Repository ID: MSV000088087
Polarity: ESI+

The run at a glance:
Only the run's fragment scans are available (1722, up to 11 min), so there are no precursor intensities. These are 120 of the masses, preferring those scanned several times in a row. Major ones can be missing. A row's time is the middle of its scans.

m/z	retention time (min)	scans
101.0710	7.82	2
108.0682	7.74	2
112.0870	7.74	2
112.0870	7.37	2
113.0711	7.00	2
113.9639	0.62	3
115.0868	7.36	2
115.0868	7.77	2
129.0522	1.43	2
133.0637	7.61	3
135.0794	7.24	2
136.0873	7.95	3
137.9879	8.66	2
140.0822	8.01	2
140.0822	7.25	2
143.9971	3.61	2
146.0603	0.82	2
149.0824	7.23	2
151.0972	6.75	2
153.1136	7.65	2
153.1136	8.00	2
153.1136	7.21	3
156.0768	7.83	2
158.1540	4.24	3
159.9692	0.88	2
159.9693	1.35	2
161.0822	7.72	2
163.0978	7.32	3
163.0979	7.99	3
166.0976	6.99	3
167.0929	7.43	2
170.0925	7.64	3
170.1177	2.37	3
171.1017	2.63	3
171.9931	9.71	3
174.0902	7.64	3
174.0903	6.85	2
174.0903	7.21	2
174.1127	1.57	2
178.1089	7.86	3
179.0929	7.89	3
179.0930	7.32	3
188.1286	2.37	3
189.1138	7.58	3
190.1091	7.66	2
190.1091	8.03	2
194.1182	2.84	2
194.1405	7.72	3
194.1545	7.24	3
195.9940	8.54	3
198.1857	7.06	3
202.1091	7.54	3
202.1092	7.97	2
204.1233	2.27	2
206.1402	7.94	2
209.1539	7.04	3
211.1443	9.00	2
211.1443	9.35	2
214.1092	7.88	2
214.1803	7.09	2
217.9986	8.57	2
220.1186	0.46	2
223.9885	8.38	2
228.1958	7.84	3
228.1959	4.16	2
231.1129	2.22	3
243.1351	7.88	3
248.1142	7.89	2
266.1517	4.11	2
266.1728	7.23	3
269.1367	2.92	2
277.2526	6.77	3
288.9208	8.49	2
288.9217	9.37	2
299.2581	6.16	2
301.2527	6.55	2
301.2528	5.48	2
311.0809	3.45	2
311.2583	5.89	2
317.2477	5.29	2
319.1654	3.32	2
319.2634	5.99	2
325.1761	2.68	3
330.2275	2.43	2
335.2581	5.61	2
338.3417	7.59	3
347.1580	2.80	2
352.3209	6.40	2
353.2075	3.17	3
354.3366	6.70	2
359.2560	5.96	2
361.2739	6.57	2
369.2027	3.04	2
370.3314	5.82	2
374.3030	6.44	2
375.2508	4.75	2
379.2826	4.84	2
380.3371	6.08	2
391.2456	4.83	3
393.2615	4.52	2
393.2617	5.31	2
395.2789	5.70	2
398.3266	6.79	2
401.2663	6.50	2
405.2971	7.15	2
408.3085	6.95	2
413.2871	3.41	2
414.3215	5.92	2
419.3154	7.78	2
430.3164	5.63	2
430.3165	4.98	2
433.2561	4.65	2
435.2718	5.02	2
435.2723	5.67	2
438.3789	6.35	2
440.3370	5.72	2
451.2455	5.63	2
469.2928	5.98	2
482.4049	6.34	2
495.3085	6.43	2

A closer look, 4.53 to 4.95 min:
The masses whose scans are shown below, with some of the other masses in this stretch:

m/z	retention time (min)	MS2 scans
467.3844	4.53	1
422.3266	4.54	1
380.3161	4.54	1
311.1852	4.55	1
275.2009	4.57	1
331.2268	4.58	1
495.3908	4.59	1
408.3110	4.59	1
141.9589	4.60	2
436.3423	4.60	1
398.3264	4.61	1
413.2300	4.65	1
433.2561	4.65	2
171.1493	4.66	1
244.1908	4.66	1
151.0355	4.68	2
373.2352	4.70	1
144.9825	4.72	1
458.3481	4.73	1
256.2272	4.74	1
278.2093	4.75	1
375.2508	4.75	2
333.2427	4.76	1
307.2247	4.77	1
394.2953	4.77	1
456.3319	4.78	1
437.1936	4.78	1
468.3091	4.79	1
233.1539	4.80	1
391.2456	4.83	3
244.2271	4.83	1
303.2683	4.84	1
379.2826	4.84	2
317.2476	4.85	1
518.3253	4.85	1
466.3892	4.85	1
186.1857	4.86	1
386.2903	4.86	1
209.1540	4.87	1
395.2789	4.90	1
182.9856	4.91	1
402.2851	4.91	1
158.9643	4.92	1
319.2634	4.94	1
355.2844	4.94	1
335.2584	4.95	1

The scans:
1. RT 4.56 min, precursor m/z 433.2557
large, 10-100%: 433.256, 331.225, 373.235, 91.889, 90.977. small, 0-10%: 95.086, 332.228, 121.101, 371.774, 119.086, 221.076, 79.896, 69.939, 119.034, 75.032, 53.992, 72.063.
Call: Best ion formula, uncertain: C23H38NaO6+. (p = 0.79).
Structure candidates for C23H38O6 [M+Na]+, most likely first:
- COC(=O)C=C(C)CCC1(O)C(C)CCC2C(C)(C)C(O)C(OC(C)=O)CC21C 13%
- none of these 87%
Assigned peaks:
- m/z 433.256 precursor
- m/z 373.235 C21H34NaO4+ (loss of C2H4O2)
- m/z 331.225 C19H32NaO3+
- m/z 121.101 C9H13+
- m/z 119.086 C9H11+
- m/z 119.034 C4H7O4+
- m/z 95.086 C7H11+

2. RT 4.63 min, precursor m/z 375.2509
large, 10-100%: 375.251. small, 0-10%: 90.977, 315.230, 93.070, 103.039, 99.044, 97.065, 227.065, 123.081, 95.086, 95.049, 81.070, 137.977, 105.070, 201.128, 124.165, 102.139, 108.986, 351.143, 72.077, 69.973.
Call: Best ion formula, uncertain: C21H36NaO4+. (p = 0.61).
Assigned peaks:
- m/z 375.251 precursor
- m/z 315.230 C19H32NaO2+ (loss of C2H4O2)
- m/z 201.128 C14H17O+
- m/z 123.081 C8H11O+
- m/z 105.070 C8H9+
- m/z 103.039 C4H7O3+
- m/z 99.044 C5H7O2+
- m/z 97.065 C6H9O+
- m/z 95.086 C7H11+
- m/z 95.049 C6H7O+
- m/z 93.070 C7H9+
- m/z 81.070 C6H9+

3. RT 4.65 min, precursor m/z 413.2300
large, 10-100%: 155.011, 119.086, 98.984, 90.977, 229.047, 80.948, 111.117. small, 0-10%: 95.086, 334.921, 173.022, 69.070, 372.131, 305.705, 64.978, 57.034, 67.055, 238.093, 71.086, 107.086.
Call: Ranked ion formulas (unconfirmed): C18H38O8P+, score 0.54; C23H34NaO5+, score 0.10. If right, neutral C18H37O8P, [M+H]+. Under C18H38O8P+: fragments: 229.047 C6H14O7P+, 173.022 C3H10O6P+, 155.011 C3H8O5P+, 119.086 C9H11+, 111.117 C8H15+, 107.086 C8H11+, 98.984 H4O4P+, 95.086 C7H11+, 71.086 C5H11+, 69.070 C5H9+, 67.055 C5H7+, 57.034 C3H5O+. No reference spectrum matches.

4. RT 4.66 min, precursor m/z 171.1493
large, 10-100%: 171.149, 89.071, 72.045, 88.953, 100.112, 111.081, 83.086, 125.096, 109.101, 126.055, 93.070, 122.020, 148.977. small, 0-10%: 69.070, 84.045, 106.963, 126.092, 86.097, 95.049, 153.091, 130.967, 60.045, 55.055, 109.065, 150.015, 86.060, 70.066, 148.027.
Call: Likely formula C9H18N2O ([M+H]+, ion C9H19N2O+). (p = 0.86).
Assigned peaks:
- m/z 171.149 precursor
- m/z 126.092 C7H12NO+ (loss of C2H7N)
- m/z 125.096 C8H13O+ (loss of CH6N2)
- m/z 111.081 C7H11O+ (loss of C2H8N2)
- m/z 109.101 C8H13+ (loss of CH6N2O)
- m/z 100.112 C6H14N+ (loss of C3H5NO)
- m/z 93.070 C7H9+
- m/z 89.071 C3H9N2O+ (loss of C6H10)
- m/z 86.097 C5H12N+ (loss of C4H7NO)
- m/z 86.060 C4H8NO+ (loss of C5H11N)
- m/z 84.045 C4H6NO+ (loss of C5H13N)
- m/z 83.086 C6H11+ (loss of C3H8N2O)
- m/z 72.045 C3H6NO+ (loss of C6H13N)
- m/z 70.066 C4H8N+
- m/z 69.070 C5H9+
- m/z 60.045 C2H6NO+
- m/z 55.055 C4H7+

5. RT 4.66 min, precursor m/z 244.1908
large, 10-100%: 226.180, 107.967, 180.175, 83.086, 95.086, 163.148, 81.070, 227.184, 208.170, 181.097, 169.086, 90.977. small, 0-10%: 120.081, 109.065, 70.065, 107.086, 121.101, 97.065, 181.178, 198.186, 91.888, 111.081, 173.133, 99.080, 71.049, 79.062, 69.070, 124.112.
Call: Likely formula C13H25NO3 ([M+H]+, ion C13H26NO3+). (p = 0.94). Class: Fatty Acyls.
Structure candidates for C13H25NO3 [M+H]+, most likely first:
- 13-amino-13-oxotridecanoic acid, NC(=O)CCCCCCCCCCCC(=O)O (in silico) 13%
- N-Undecanoylglycine, CCCCCCCCCCC(=O)NCC(=O)O 5%
- none of these 82%
Assigned peaks:
- m/z 226.180 C13H24NO2+ (loss of H2O)
- m/z 208.170 C13H22NO+ (loss of 2 H2O)
- m/z 198.186 C12H24NO+ (loss of CH2O2)
- m/z 180.175 C12H22N+ (loss of CH2O2 + H2O)
- m/z 173.133 C13H17+
- m/z 163.148 C12H19+
- m/z 121.101 C9H13+
- m/z 120.081 C8H10N+
- m/z 111.081 C7H11O+
- m/z 109.065 C7H9O+
- m/z 107.086 C8H11+
- m/z 99.080 C6H11O+
- m/z 97.065 C6H9O+
- m/z 95.086 C7H11+
- m/z 83.086 C6H11+
- m/z 81.070 C6H9+
- m/z 71.049 C4H7O+
- m/z 70.065 C4H8N+

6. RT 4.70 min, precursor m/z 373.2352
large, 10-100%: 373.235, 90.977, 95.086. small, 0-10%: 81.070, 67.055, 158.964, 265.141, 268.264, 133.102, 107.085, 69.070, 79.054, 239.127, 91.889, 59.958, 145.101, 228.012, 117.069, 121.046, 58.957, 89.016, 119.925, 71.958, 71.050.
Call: Best ion formula, uncertain: C21H34NaO4+.

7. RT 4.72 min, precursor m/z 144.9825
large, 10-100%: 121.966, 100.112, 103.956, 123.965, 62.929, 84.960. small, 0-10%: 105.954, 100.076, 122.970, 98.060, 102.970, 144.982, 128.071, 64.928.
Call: Reads as inorganic or metal-containing ion. (p = 0.80)

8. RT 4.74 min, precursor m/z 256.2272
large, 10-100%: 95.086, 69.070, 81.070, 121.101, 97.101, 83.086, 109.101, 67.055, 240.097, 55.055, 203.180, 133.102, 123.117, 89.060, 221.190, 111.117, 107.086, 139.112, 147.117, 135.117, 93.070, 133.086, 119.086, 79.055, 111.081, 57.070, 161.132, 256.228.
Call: Ion formula C15H30NO2+; adduct and structure open. (p = 1.00).
Assigned peaks:
- m/z 256.228 precursor
- m/z 221.190 C15H25O+ (loss of H2O + NH3)
- m/z 203.180 C15H23+ (loss of 2 H2O + NH3)
- m/z 161.132 C12H17+
- m/z 139.112 C9H15O+
- m/z 135.117 C10H15+
- m/z 133.102 C10H13+
- m/z 123.117 C9H15+
- m/z 121.101 C9H13+
- m/z 119.086 C9H11+
- m/z 111.117 C8H15+
- m/z 111.081 C7H11O+
- m/z 109.101 C8H13+
- m/z 107.086 C8H11+
- m/z 97.101 C7H13+
- m/z 95.086 C7H11+
- m/z 93.070 C7H9+
- m/z 83.086 C6H11+
- m/z 81.070 C6H9+
- m/z 79.055 C6H7+
- m/z 69.070 C5H9+
- m/z 67.055 C5H7+
- m/z 57.070 C4H9+
- m/z 55.055 C4H7+

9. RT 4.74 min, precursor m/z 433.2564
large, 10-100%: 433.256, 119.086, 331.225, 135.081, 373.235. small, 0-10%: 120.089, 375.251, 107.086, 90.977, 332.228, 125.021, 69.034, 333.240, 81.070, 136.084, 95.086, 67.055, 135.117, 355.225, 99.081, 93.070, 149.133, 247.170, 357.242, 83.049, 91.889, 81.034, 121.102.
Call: Likely formula C23H38O6 ([M+Na]+, ion C23H38NaO6+). (p = 0.90).
Assigned peaks:
- m/z 433.256 precursor
- m/z 375.251 C21H36NaO4+ (loss of C2H2O2)
- m/z 373.235 C21H34NaO4+ (loss of C2H4O2)
- m/z 357.242 C21H34NaO3+ (loss of C2H4O3)
- m/z 355.225 C21H32NaO3+ (loss of C2H6O3)
- m/z 333.240 C19H34NaO3+
- m/z 331.225 C19H32NaO3+
- m/z 247.170 C16H23O2+
- m/z 149.133 C11H17+
- m/z 135.117 C10H15+
- m/z 135.081 C9H11O+
- m/z 125.021 C4H6NaO3+
- m/z 121.102 C9H13+
- m/z 119.086 C9H11+
- m/z 107.086 C8H11+
- m/z 99.081 C6H11O+
- m/z 95.086 C7H11+
- m/z 93.070 C7H9+
- m/z 83.049 C5H7O+
- m/z 81.070 C6H9+
- m/z 81.034 C5H5O+
- m/z 69.034 C4H5O+
- m/z 67.055 C5H7+

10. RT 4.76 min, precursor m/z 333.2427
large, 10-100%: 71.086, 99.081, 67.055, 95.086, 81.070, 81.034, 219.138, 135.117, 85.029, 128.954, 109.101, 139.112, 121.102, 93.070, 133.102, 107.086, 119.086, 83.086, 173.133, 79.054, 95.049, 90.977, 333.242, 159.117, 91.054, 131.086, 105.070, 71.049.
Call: Ion formula C21H33O3+; adduct and structure open. (p = 0.98).
Assigned peaks:
- m/z 333.242 precursor
- m/z 219.138 C14H19O2+
- m/z 173.133 C13H17+
- m/z 159.117 C12H15+
- m/z 139.112 C9H15O+
- m/z 135.117 C10H15+
- m/z 133.102 C10H13+
- m/z 131.086 C10H11+
- m/z 121.102 C9H13+
- m/z 119.086 C9H11+
- m/z 109.101 C8H13+
- m/z 107.086 C8H11+
- m/z 105.070 C8H9+
- m/z 99.081 C6H11O+
- m/z 95.086 C7H11+
- m/z 95.049 C6H7O+
- m/z 93.070 C7H9+
- m/z 91.054 C7H7+
- m/z 85.029 C4H5O2+
- m/z 83.086 C6H11+
- m/z 81.070 C6H9+
- m/z 81.034 C5H5O+
- m/z 79.054 C6H7+
- m/z 71.086 C5H11+
- m/z 71.049 C4H7O+
- m/z 67.055 C5H7+

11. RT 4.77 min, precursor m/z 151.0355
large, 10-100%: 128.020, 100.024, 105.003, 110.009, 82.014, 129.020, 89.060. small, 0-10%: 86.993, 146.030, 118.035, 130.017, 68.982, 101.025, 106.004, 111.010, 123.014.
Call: Likely magnesium adduct ion: MgC5H7N2O2+. (p = 0.79)

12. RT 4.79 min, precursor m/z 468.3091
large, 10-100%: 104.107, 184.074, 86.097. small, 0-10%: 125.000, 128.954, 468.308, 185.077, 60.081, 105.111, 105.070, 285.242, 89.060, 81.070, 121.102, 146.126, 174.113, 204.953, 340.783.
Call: LPC 14:0, C22H46NO7P, [M+H]+; lysophosphatidylcholine by its class-specific fragments. Branching and the place of the chain on the backbone are not determined.
Assigned peaks:
- m/z 468.308 precursor
- m/z 184.074 C5H15NO4P+
- m/z 125.000 C2H6O4P+
- m/z 105.070 C8H9+
- m/z 104.107 C5H14NO+
- m/z 86.097 C5H12N+
- m/z 60.081 C3H10N+

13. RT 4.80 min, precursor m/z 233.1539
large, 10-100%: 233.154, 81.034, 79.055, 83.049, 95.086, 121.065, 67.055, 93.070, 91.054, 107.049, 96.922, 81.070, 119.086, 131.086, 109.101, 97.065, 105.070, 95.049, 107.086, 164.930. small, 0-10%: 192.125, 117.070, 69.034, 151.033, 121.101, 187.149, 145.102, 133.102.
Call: Ion formula C15H21O2+; adduct and structure open. (p = 1.00).
Assigned peaks:
- m/z 233.154 precursor
- m/z 187.149 C14H19+ (loss of CH2O2)
- m/z 145.102 C11H13+ (loss of C4H8O2)
- m/z 133.102 C10H13+
- m/z 131.086 C10H11+
- m/z 121.101 C9H13+
- m/z 121.065 C8H9O+
- m/z 119.086 C9H11+
- m/z 117.070 C9H9+
- m/z 109.101 C8H13+
- m/z 107.086 C8H11+
- m/z 107.049 C7H7O+
- m/z 105.070 C8H9+
- m/z 97.065 C6H9O+
- m/z 95.086 C7H11+
- m/z 95.049 C6H7O+
- m/z 93.070 C7H9+
- m/z 91.054 C7H7+
- m/z 83.049 C5H7O+
- m/z 81.070 C6H9+
- m/z 81.034 C5H5O+
- m/z 79.055 C6H7+
- m/z 69.034 C4H5O+
- m/z 67.055 C5H7+

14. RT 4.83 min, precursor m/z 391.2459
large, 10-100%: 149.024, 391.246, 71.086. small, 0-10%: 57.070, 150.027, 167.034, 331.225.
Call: Likely formula C21H36O5 ([M+Na]+, ion C21H36NaO5+). This scan alone may not settle the call. (p = 0.75).
Assigned peaks:
- m/z 391.246 precursor
- m/z 331.225 C19H32NaO3+ (loss of C2H4O2)
- m/z 167.034 C8H7O4+
- m/z 149.024 C8H5O3+
- m/z 71.086 C5H11+
- m/z 57.070 C4H9+

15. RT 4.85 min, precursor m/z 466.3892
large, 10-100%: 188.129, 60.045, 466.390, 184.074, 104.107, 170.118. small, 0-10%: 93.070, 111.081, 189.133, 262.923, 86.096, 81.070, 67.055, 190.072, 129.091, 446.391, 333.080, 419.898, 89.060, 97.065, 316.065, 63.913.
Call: Best ion formula, uncertain: C28H52NO4+. (p = 0.58).
Assigned peaks:
- m/z 466.390 precursor
- m/z 188.129 C9H18NO3+
- m/z 170.118 C9H16NO2+
- m/z 129.091 C7H13O2+
- m/z 111.081 C7H11O+
- m/z 104.107 C5H14NO+
- m/z 93.070 C7H9+
- m/z 86.096 C5H12N+
- m/z 81.070 C6H9+
- m/z 67.055 C5H7+
- m/z 60.045 C2H6NO+

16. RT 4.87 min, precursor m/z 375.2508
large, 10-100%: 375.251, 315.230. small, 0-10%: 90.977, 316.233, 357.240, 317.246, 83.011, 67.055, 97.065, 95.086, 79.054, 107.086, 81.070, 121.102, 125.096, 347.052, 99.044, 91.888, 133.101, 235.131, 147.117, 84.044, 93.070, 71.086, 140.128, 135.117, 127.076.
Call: Likely formula C21H36O4 ([M+Na]+, ion C21H36NaO4+). (p = 0.94).
Assigned peaks:
- m/z 375.251 precursor
- m/z 357.240 C21H34NaO3+ (loss of H2O)
- m/z 317.246 C19H34NaO2+ (loss of C2H2O2)
- m/z 315.230 C19H32NaO2+ (loss of C2H4O2)
- m/z 235.131 C12H20NaO3+
- m/z 147.117 C11H15+
- m/z 135.117 C10H15+
- m/z 133.101 C10H13+
- m/z 127.076 C7H11O2+
- m/z 125.096 C8H13O+
- m/z 121.102 C9H13+
- m/z 107.086 C8H11+
- m/z 99.044 C5H7O2+
- m/z 97.065 C6H9O+
- m/z 95.086 C7H11+
- m/z 93.070 C7H9+
- m/z 83.011 C2H4NaO2+
- m/z 81.070 C6H9+
- m/z 79.054 C6H7+
- m/z 71.086 C5H11+
- m/z 67.055 C5H7+

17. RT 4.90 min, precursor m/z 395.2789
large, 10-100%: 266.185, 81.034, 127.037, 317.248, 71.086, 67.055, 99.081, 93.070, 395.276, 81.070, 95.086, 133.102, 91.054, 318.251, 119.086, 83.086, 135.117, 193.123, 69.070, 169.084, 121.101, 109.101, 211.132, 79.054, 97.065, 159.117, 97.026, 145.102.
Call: Fragments with one fitting formula: 159.117 C12H15+, 145.102 C11H13+, 135.117 C10H15+, 133.102 C10H13+, 121.101 C9H13+, 119.086 C9H11+, 109.101 C8H13+, 99.081 C6H11O+, 97.065 C6H9O+, 95.086 C7H11+, 93.070 C7H9+, 91.054 C7H7+, 83.086 C6H11+, 81.070 C6H9+, 81.034 C5H5O+, 79.054 C6H7+, 71.086 C5H11+, 69.070 C5H9+, 67.055 C5H7+. Possible markers: 91.054 (benzyl or tropylium). No formula scored well. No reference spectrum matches.

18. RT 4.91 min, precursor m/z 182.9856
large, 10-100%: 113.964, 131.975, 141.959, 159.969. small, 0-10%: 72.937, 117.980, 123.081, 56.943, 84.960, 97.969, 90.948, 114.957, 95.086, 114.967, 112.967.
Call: Reads as inorganic or metal-containing ion. (p = 0.80)

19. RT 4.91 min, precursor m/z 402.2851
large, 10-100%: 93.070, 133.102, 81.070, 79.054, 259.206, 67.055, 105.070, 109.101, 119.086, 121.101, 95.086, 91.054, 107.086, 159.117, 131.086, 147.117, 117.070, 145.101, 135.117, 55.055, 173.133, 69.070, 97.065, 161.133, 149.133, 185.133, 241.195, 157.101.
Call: Likely formula C21H36O6 ([M+NH4]+, ion C21H40NO6+). (p = 0.98).
Assigned peaks:
- m/z 259.206 C18H27O+
- m/z 241.195 C18H25+
- m/z 185.133 C14H17+
- m/z 173.133 C13H17+
- m/z 161.133 C12H17+
- m/z 159.117 C12H15+
- m/z 157.101 C12H13+
- m/z 149.133 C11H17+
- m/z 147.117 C11H15+
- m/z 145.101 C11H13+
- m/z 135.117 C10H15+
- m/z 133.102 C10H13+
- m/z 131.086 C10H11+
- m/z 121.101 C9H13+
- m/z 119.086 C9H11+
- m/z 117.070 C9H9+
- m/z 109.101 C8H13+
- m/z 107.086 C8H11+
- m/z 105.070 C8H9+
- m/z 97.065 C6H9O+
- m/z 95.086 C7H11+
- m/z 93.070 C7H9+
- m/z 91.054 C7H7+
- m/z 81.070 C6H9+
- m/z 79.054 C6H7+
- m/z 69.070 C5H9+
- m/z 67.055 C5H7+
- m/z 55.055 C4H7+

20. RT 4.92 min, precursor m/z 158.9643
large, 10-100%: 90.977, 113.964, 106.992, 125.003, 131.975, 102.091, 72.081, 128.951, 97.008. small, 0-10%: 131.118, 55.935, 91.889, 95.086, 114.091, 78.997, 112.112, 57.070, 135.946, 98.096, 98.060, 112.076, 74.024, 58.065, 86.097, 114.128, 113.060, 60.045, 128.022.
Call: No formula scored well. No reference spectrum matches.

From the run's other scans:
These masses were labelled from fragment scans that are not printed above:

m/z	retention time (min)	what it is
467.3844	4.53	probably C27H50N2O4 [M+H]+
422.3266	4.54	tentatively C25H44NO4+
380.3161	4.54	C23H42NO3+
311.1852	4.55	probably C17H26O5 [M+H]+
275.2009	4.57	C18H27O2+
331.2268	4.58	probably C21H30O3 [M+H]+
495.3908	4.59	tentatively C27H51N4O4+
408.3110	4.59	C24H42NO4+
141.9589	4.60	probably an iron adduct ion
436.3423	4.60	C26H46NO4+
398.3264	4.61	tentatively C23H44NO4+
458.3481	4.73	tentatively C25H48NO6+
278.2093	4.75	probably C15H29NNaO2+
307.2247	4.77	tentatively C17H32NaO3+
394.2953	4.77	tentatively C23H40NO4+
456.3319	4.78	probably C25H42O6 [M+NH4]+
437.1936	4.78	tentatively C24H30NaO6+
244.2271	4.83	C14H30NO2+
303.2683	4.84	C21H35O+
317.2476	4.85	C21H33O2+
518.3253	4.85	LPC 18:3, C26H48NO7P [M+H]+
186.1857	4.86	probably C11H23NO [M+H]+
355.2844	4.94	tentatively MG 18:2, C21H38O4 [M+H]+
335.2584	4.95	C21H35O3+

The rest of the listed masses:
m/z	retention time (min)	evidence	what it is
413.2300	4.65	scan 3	not assigned
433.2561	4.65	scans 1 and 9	probably C23H38O6 [M+Na]+
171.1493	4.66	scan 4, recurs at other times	probably C9H18N2O [M+H]+ (perhaps background, or a peak's tail)
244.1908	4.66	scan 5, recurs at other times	probably C13H25NO3 [M+H]+ (perhaps background, or a peak's tail)
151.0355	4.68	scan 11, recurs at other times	probably a magnesium adduct ion (perhaps background, or a peak's tail)
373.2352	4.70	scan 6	tentatively C21H34NaO4+
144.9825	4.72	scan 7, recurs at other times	probably an inorganic or metal-containing ion (perhaps background, or a peak's tail)
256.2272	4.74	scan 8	C15H30NO2+
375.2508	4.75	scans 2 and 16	probably C21H36O4 [M+Na]+
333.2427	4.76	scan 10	C21H33O3+
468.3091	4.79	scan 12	LPC 14:0, C22H46NO7P [M+H]+
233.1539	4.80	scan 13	C15H21O2+
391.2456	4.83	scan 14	probably C21H36O5 [M+Na]+
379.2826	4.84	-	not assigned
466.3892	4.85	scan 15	tentatively C28H52NO4+
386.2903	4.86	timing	probably [M+NH4]+ of the molecule that gives 391.2456 (C21H36O5)
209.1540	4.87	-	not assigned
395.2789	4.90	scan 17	not assigned
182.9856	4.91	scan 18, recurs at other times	probably an inorganic or metal-containing ion (perhaps background, or a peak's tail)
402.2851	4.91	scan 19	probably C21H36O6 [M+NH4]+
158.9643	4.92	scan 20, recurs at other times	not assigned (perhaps background, or a peak's tail)
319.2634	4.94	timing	probably [M+H-2H2O]+ of the molecule that gives 355.2844 (tentatively MG 18:2)

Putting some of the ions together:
- At 4.83 min, 2 masses probably come from one molecule, C21H36O5: 391.2456 [M+Na]+ and 386.2903 [M+NH4]+.
- At 4.94 min, 2 masses probably come from one molecule, tentatively MG 18:2 (C21H38O4): 355.2844 [M+H]+ and 319.2634 [M+H-2H2O]+.